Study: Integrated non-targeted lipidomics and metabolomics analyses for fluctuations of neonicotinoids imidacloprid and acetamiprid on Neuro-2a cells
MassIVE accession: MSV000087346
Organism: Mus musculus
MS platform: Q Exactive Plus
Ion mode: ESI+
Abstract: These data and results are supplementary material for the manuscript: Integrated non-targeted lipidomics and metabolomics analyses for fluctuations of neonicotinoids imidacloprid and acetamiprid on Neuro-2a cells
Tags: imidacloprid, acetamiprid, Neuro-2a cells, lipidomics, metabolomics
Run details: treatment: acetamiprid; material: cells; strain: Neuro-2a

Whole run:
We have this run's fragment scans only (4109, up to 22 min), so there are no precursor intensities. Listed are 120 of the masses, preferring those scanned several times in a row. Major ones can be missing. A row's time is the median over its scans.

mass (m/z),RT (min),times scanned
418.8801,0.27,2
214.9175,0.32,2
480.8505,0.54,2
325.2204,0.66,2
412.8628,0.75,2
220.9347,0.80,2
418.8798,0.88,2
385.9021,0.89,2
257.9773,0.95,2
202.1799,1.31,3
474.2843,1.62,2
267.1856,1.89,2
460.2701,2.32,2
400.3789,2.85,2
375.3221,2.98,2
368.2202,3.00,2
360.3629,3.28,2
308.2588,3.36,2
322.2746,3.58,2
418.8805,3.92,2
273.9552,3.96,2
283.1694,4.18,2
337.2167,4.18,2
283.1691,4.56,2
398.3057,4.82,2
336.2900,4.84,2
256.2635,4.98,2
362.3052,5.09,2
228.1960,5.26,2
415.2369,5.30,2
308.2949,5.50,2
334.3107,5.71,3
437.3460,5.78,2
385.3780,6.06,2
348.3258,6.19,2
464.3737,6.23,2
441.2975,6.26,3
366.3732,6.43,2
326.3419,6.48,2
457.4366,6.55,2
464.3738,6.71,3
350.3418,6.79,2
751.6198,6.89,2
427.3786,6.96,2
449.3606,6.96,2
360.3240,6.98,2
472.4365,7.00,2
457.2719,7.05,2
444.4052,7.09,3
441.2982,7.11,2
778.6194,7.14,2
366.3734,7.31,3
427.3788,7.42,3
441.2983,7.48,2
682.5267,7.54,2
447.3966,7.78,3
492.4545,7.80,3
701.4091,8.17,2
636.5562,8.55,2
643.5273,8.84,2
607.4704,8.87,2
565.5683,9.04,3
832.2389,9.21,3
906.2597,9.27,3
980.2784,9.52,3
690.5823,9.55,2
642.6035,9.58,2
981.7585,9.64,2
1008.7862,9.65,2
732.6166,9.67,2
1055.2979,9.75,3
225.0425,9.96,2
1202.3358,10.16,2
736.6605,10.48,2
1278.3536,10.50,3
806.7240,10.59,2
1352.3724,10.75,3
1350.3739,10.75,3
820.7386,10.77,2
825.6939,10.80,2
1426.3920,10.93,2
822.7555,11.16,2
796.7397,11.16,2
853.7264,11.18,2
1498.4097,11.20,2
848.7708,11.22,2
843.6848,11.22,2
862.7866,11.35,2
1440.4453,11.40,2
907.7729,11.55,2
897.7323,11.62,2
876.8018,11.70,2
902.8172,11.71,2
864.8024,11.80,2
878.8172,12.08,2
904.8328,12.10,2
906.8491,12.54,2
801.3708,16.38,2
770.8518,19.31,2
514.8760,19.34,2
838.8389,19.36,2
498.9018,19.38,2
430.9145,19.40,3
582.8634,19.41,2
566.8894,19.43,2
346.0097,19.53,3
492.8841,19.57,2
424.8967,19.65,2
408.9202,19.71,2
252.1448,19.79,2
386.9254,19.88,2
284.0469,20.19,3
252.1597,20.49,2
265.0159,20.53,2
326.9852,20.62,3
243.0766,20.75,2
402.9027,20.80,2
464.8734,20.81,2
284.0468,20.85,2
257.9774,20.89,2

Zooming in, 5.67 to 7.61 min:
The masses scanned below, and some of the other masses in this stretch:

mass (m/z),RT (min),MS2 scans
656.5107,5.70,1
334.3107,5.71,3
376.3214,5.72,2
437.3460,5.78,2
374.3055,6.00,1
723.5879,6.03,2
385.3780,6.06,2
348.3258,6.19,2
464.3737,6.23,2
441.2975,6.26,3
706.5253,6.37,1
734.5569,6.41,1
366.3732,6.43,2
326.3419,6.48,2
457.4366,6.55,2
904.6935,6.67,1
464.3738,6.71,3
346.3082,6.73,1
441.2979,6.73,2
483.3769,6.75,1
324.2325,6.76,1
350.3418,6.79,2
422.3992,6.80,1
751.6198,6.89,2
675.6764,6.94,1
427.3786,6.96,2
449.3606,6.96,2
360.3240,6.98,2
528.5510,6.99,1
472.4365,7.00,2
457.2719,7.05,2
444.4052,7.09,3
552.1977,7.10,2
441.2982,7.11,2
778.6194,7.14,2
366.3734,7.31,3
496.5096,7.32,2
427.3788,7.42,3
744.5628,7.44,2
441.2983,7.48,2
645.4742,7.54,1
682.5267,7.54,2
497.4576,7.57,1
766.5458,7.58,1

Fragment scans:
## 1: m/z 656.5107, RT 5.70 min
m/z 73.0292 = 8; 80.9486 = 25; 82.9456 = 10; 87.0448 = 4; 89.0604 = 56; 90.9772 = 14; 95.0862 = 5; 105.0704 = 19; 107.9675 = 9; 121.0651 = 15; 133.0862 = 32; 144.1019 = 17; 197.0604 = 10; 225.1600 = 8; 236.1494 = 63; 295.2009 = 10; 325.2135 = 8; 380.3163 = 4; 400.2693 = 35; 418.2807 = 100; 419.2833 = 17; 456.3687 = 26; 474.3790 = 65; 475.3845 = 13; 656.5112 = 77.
Tentative composition C37H70NO8+.
Peaks: 656.5112: precursor | 474.3790: C26H52NO6+ | 456.3687: C26H50NO5+ | 418.2807: C21H40NO7+ | 400.2693: C21H38NO6+ | 380.3163: C23H42NO3+ | 236.1494: C10H22NO5+ | 197.0604: C13H9O2+ | 144.1019: C7H14NO2+ | 121.0651: C8H9O+ | 105.0704: C8H9+ | 95.0862: C7H11+ | 87.0448: C4H7O2+ | 73.0292: C3H5O2+

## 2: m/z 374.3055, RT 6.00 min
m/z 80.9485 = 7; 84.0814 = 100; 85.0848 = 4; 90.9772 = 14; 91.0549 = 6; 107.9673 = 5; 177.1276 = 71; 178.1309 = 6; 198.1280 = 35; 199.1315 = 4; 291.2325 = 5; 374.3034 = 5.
Tentative composition C24H40NO2+.
Peaks: 374.3034: precursor | 291.2325: C19H31O2+ | 198.1280: C14H16N+ | 177.1276: C12H17O+ | 91.0549: C7H7+ | 84.0814: C5H10N+

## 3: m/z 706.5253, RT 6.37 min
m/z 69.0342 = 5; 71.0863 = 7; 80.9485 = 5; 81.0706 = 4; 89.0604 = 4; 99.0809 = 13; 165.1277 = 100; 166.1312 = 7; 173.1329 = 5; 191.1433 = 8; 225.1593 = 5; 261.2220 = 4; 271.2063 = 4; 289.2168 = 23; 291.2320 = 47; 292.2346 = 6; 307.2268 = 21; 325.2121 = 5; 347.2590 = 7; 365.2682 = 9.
C41H72NO8+; most likely C41H68O8 as [M+NH4]+. No structure assigned. Class: Fatty Acyls.
Peaks: 347.2590: C22H35O3+ | 307.2268: C19H31O3+ | 291.2320: C19H31O2+ | 289.2168: C19H29O2+ | 271.2063: C19H27O+ | 261.2220: C18H29O+ | 191.1433: C13H19O+ | 173.1329: C13H17+ | 165.1277: C11H17O+ | 99.0809: C6H11O+ | 81.0706: C6H9+ | 71.0863: C5H11+ | 69.0342: C4H5O+

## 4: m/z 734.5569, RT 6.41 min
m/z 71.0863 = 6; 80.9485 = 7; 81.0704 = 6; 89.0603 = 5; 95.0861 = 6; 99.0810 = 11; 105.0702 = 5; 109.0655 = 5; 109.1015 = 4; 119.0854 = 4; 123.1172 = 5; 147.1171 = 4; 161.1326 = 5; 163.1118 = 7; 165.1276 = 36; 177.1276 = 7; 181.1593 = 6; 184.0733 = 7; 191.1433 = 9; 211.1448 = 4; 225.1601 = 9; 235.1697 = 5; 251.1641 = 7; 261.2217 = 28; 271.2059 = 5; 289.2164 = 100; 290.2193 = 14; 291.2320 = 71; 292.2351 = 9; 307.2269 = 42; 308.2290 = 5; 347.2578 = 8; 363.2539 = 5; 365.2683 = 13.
C43H76NO8+; most likely C43H72O8 as [M+NH4]+. No structure assigned. Class: Fatty Acyls.
Possible structures for C43H72O8 [M+NH4]+ (probability): 7% CCCCCc1cc(C)c(CCCCCCCCC(=O)OCC(CO)OC(=O)CCCCCCCCCCc2oc(CCCCCO)cc2C)o1 (in silico) | 6% CCCCCc1cc(C)c(CCCCCCCCC(=O)OC(CO)COC(=O)CCCCCCCCCCc2oc(CCCCCO)cc2C)o1 (in silico) | 87% not listed
Peaks: 363.2539: C22H35O4+ | 307.2269: C19H31O3+ | 291.2320: C19H31O2+ | 289.2164: C19H29O2+ | 271.2059: C19H27O+ | 261.2217: C18H29O+ | 251.1641: C15H23O3+ | 235.1697: C15H23O2+ | 191.1433: C13H19O+ | 181.1593: C12H21O+ | 177.1276: C12H17O+ | 165.1276: C11H17O+ | 163.1118: C11H15O+ | 161.1326: C12H17+ | 147.1171: C11H15+ | 119.0854: C9H11+ | 109.1015: C8H13+ | 109.0655: C7H9O+ | 105.0702: C8H9+ | 99.0810: C6H11O+ | 95.0861: C7H11+ | 81.0704: C6H9+ | 71.0863: C5H11+

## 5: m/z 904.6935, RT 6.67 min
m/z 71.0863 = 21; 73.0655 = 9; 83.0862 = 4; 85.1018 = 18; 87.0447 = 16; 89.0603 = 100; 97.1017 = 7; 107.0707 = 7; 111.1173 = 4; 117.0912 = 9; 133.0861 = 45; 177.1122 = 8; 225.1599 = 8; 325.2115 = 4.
C46H98NO15+; most likely C46H94O15 as [M+NH4]+. No structure assigned. Class: Organooxygen compounds.
Possible structures for C46H94O15 [M+NH4]+ (probability): 49% CCCCCCCCCCCCCCCCCCOCCOCCOCCOCCOCCOCCOCCOCCOCCOCCOCCOCCOCCOCCO | 51% not listed
Peaks: 177.1122: C8H17O4+ | 133.0861: C6H13O3+ | 117.0912: C6H13O2+ | 111.1173: C8H15+ | 107.0707: C4H11O3+ | 97.1017: C7H13+ | 89.0603: C4H9O2+ | 87.0447: C4H7O2+ | 85.1018: C6H13+ | 83.0862: C6H11+ | 73.0655: C4H9O+ | 71.0863: C5H11+

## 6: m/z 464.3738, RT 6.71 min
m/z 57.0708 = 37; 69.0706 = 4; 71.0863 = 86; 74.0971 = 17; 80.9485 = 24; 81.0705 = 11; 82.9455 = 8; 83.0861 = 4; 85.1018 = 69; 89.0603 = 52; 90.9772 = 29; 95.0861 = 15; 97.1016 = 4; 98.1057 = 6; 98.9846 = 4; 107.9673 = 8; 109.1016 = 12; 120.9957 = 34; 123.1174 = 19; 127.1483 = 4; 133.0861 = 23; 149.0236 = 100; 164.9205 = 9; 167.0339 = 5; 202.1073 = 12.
Ion formula C28H50NO4+; adduct and structure open.
Peaks: 202.1073: C9H16NO4+ | 167.0339: C8H7O4+ | 149.0236: C8H5O3+ | 127.1483: C9H19+ | 109.1016: C8H13+ | 97.1016: C7H13+ | 95.0861: C7H11+ | 85.1018: C6H13+ | 83.0861: C6H11+ | 81.0705: C6H9+ | 71.0863: C5H11+ | 69.0706: C5H9+ | 57.0708: C4H9+

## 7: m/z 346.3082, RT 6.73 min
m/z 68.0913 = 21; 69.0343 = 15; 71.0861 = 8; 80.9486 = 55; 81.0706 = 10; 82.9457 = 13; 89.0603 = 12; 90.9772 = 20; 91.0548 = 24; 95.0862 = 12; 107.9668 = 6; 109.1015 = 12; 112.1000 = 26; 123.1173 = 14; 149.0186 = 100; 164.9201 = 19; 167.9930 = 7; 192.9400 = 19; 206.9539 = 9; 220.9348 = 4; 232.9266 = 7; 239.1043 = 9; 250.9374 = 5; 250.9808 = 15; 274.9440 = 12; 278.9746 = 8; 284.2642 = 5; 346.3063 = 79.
Small ions: 109.1015 C8H13+, 95.0862 C7H11+, 91.0548 C7H7+, 89.0603 C4H9O2+, 81.0706 C6H9+, 71.0861 C5H11+, 69.0343 C4H5O+. Commonly read as 91.0548 (benzyl or tropylium), though other structures fit.

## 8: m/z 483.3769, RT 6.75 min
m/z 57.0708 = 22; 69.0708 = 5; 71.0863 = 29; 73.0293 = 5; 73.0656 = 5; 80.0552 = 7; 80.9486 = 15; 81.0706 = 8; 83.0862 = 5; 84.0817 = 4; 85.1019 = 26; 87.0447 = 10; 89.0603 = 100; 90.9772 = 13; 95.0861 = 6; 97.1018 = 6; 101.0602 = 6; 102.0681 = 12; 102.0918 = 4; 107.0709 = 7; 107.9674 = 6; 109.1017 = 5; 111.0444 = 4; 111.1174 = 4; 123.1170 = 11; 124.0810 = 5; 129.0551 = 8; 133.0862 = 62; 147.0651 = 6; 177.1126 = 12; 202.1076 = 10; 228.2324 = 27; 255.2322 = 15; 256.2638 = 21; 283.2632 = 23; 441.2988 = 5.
Small ions: 133.0862 C6H13O3+, 129.0551 C6H9O3+, 109.1017 C8H13+, 107.0709 C4H11O3+, 101.0602 C5H9O2+, 97.1018 C7H13+, 95.0861 C7H11+, 89.0603 C4H9O2+, 87.0447 C4H7O2+, 85.1019 C6H13+, 83.0862 C6H11+, 81.0706 C6H9+, 71.0863 C5H11+, 69.0708 C5H9+, 57.0708 C4H9+. Commonly read as 133.0862 (polyethylene glycol unit), 89.0603 (polyethylene glycol unit), though other structures fit.

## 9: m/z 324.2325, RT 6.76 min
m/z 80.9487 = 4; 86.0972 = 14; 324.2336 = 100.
Tentative composition C22H30NO+. This scan alone may not settle the call.
Peaks: 324.2336: precursor | 86.0972: C5H12N+

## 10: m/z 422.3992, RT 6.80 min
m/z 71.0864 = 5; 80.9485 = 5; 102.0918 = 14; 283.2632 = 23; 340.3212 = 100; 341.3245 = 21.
Ion formula C27H52NO2+; adduct and structure open.
Peaks: 340.3212: C21H42NO2+ | 283.2632: C18H35O2+ | 102.0918: C5H12NO+ | 71.0864: C5H11+

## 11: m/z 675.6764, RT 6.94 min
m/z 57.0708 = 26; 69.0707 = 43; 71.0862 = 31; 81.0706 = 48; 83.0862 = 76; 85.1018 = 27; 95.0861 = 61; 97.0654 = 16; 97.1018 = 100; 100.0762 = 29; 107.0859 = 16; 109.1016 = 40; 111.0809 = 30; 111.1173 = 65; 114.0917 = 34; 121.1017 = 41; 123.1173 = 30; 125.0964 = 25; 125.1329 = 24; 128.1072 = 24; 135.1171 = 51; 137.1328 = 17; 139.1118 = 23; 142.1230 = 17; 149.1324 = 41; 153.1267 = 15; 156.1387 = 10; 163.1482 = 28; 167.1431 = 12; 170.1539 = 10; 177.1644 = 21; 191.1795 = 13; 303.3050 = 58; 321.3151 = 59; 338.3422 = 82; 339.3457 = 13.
Ion formula C44H87N2O2+; adduct and structure open. Class: Fatty Acyls.
Peaks: 338.3422: C22H44NO+ | 321.3151: C22H41O+ | 303.3050: C22H39+ | 191.1795: C14H23+ | 177.1644: C13H21+ | 170.1539: C10H20NO+ | 167.1431: C11H19O+ | 163.1482: C12H19+ | 156.1387: C9H18NO+ | 149.1324: C11H17+ | 142.1230: C8H16NO+ | 139.1118: C9H15O+ | 137.1328: C10H17+ | 135.1171: C10H15+ | 128.1072: C7H14NO+ | 125.1329: C9H17+ | 125.0964: C8H13O+ | 121.1017: C9H13+ | 114.0917: C6H12NO+ | 111.1173: C8H15+ | 111.0809: C7H11O+ | 109.1016: C8H13+ | 107.0859: C8H11+ | 100.0762: C5H10NO+ | 97.1018: C7H13+ | 97.0654: C6H9O+ | 95.0861: C7H11+ | 85.1018: C6H13+ | 83.0862: C6H11+ | 81.0706: C6H9+ | 71.0862: C5H11+ | 69.0707: C5H9+ | 57.0708: C4H9+

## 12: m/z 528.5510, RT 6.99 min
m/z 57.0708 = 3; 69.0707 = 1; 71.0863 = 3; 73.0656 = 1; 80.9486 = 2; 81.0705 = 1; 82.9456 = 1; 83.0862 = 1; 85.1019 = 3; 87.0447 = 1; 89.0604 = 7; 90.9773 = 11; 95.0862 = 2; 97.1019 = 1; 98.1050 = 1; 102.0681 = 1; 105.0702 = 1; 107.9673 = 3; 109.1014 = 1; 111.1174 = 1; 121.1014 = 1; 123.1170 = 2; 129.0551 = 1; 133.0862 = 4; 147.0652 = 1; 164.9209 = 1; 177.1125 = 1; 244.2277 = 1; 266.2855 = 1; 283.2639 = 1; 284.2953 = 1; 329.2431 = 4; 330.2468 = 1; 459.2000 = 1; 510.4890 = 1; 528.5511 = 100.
Small ions: 133.0862 C6H13O3+, 129.0551 C6H9O3+, 121.1014 C9H13+, 111.1174 C8H15+, 109.1014 C8H13+, 105.0702 C8H9+, 97.1019 C7H13+, 95.0862 C7H11+, 89.0604 C4H9O2+, 87.0447 C4H7O2+, 85.1019 C6H13+, 83.0862 C6H11+, 81.0705 C6H9+, 73.0656 C4H9O+, 71.0863 C5H11+, 69.0707 C5H9+. Commonly read as 133.0862 (polyethylene glycol unit), 89.0604 (polyethylene glycol unit), though other structures fit.

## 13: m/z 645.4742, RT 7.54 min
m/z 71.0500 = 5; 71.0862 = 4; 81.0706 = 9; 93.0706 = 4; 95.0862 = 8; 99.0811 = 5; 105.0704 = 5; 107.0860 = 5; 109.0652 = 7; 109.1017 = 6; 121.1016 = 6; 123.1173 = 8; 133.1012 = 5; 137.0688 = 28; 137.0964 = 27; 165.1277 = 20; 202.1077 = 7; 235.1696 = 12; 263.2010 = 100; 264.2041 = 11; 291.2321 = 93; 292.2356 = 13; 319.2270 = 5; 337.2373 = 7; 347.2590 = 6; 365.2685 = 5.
C39H65O7+; most likely C39H64O7 as [M+H]+. No structure assigned.
Peaks: 365.2685: C22H37O4+ | 347.2590: C22H35O3+ | 337.2373: C20H33O4+ | 319.2270: C20H31O3+ | 291.2321: C19H31O2+ | 263.2010: C17H27O2+ | 235.1696: C15H23O2+ | 165.1277: C11H17O+ | 137.0964: C9H13O+ | 133.1012: C10H13+ | 121.1016: C9H13+ | 109.1017: C8H13+ | 109.0652: C7H9O+ | 107.0860: C8H11+ | 105.0704: C8H9+ | 99.0811: C6H11O+ | 95.0862: C7H11+ | 93.0706: C7H9+ | 81.0706: C6H9+ | 71.0862: C5H11+ | 71.0500: C4H7O+

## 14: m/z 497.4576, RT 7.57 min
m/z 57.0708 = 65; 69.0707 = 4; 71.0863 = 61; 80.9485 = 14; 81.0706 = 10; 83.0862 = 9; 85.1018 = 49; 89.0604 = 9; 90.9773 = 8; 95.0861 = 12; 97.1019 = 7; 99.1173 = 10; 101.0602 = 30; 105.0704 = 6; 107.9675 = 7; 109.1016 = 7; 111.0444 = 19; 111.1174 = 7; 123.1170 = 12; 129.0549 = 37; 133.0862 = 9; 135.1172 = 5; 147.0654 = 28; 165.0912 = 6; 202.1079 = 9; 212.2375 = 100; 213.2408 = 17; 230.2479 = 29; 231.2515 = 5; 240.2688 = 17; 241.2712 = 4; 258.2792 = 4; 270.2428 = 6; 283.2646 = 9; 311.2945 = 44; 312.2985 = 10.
Small ions: 133.0862 C6H13O3+, 129.0549 C6H9O3+, 111.1174 C8H15+, 111.0444 C6H7O2+, 109.1016 C8H13+, 105.0704 C8H9+, 101.0602 C5H9O2+, 99.1173 C7H15+, 97.1019 C7H13+, 95.0861 C7H11+, 89.0604 C4H9O2+, 85.1018 C6H13+, 83.0862 C6H11+, 81.0706 C6H9+, 71.0863 C5H11+, 57.0708 C4H9+.

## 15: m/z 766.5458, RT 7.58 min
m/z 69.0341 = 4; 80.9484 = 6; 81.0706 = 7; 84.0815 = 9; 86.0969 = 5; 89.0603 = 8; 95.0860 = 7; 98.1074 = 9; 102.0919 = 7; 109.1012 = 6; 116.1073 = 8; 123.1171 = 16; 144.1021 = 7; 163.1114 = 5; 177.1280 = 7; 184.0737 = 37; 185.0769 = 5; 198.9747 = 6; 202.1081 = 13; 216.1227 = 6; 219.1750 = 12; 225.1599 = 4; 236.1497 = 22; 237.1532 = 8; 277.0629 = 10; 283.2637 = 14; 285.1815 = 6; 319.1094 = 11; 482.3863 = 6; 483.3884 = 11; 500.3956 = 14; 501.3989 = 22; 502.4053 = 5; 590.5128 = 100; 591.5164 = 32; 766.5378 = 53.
Small ions: 116.1073 C6H14NO+, 109.1012 C8H13+, 102.0919 C5H12NO+, 95.0860 C7H11+, 89.0603 C4H9O2+, 86.0969 C5H12N+, 84.0815 C5H10N+, 81.0706 C6H9+.

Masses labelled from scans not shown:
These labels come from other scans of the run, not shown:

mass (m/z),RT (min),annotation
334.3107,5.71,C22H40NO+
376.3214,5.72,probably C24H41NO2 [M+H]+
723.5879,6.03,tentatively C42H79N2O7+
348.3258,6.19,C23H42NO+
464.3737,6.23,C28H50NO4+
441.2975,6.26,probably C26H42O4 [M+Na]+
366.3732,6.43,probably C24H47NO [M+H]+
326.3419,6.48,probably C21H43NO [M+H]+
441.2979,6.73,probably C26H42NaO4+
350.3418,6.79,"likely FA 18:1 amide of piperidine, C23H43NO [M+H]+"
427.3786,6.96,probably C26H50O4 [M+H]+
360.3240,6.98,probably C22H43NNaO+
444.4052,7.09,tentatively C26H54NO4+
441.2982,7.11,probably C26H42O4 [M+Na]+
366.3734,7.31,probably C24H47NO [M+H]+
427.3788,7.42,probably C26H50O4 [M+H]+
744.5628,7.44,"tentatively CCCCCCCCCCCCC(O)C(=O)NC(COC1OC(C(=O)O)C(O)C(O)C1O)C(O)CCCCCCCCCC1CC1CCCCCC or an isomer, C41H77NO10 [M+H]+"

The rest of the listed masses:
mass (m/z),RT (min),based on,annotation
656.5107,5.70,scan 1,tentatively C37H70NO8+
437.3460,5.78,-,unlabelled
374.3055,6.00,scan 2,tentatively C24H40NO2+
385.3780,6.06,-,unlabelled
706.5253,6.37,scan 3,probably C41H68O8 [M+NH4]+
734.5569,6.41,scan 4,probably C43H72O8 [M+NH4]+
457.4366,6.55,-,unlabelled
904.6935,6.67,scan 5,probably C46H94O15 [M+NH4]+
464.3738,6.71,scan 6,C28H50NO4+
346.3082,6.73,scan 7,unlabelled
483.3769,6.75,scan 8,unlabelled
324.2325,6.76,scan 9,tentatively C22H30NO+
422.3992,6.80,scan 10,C27H52NO2+
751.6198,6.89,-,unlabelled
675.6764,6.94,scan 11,C44H87N2O2+
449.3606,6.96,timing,probably [M+Na]+ of the molecule that gives 427.3786 (C26H50O4)
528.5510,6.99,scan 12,unlabelled
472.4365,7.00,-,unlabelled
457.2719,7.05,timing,probably [M+K]+ of the molecule that gives 441.2982 (C26H42O4)
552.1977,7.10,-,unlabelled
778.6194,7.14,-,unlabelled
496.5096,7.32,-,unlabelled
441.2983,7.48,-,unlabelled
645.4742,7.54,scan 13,probably C39H64O7 [M+H]+
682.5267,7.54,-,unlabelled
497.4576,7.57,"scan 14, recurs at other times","unlabelled (perhaps background, or a peak's tail)"
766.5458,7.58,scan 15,unlabelled

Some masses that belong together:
- At 6.96 min, 2 masses probably come from one molecule, C26H50O4: 427.3786 [M+H]+ and 449.3606 [M+Na]+.
- At 7.11 min, 2 masses probably come from one molecule, C26H42O4: 441.2982 [M+Na]+ and 457.2719 [M+K]+.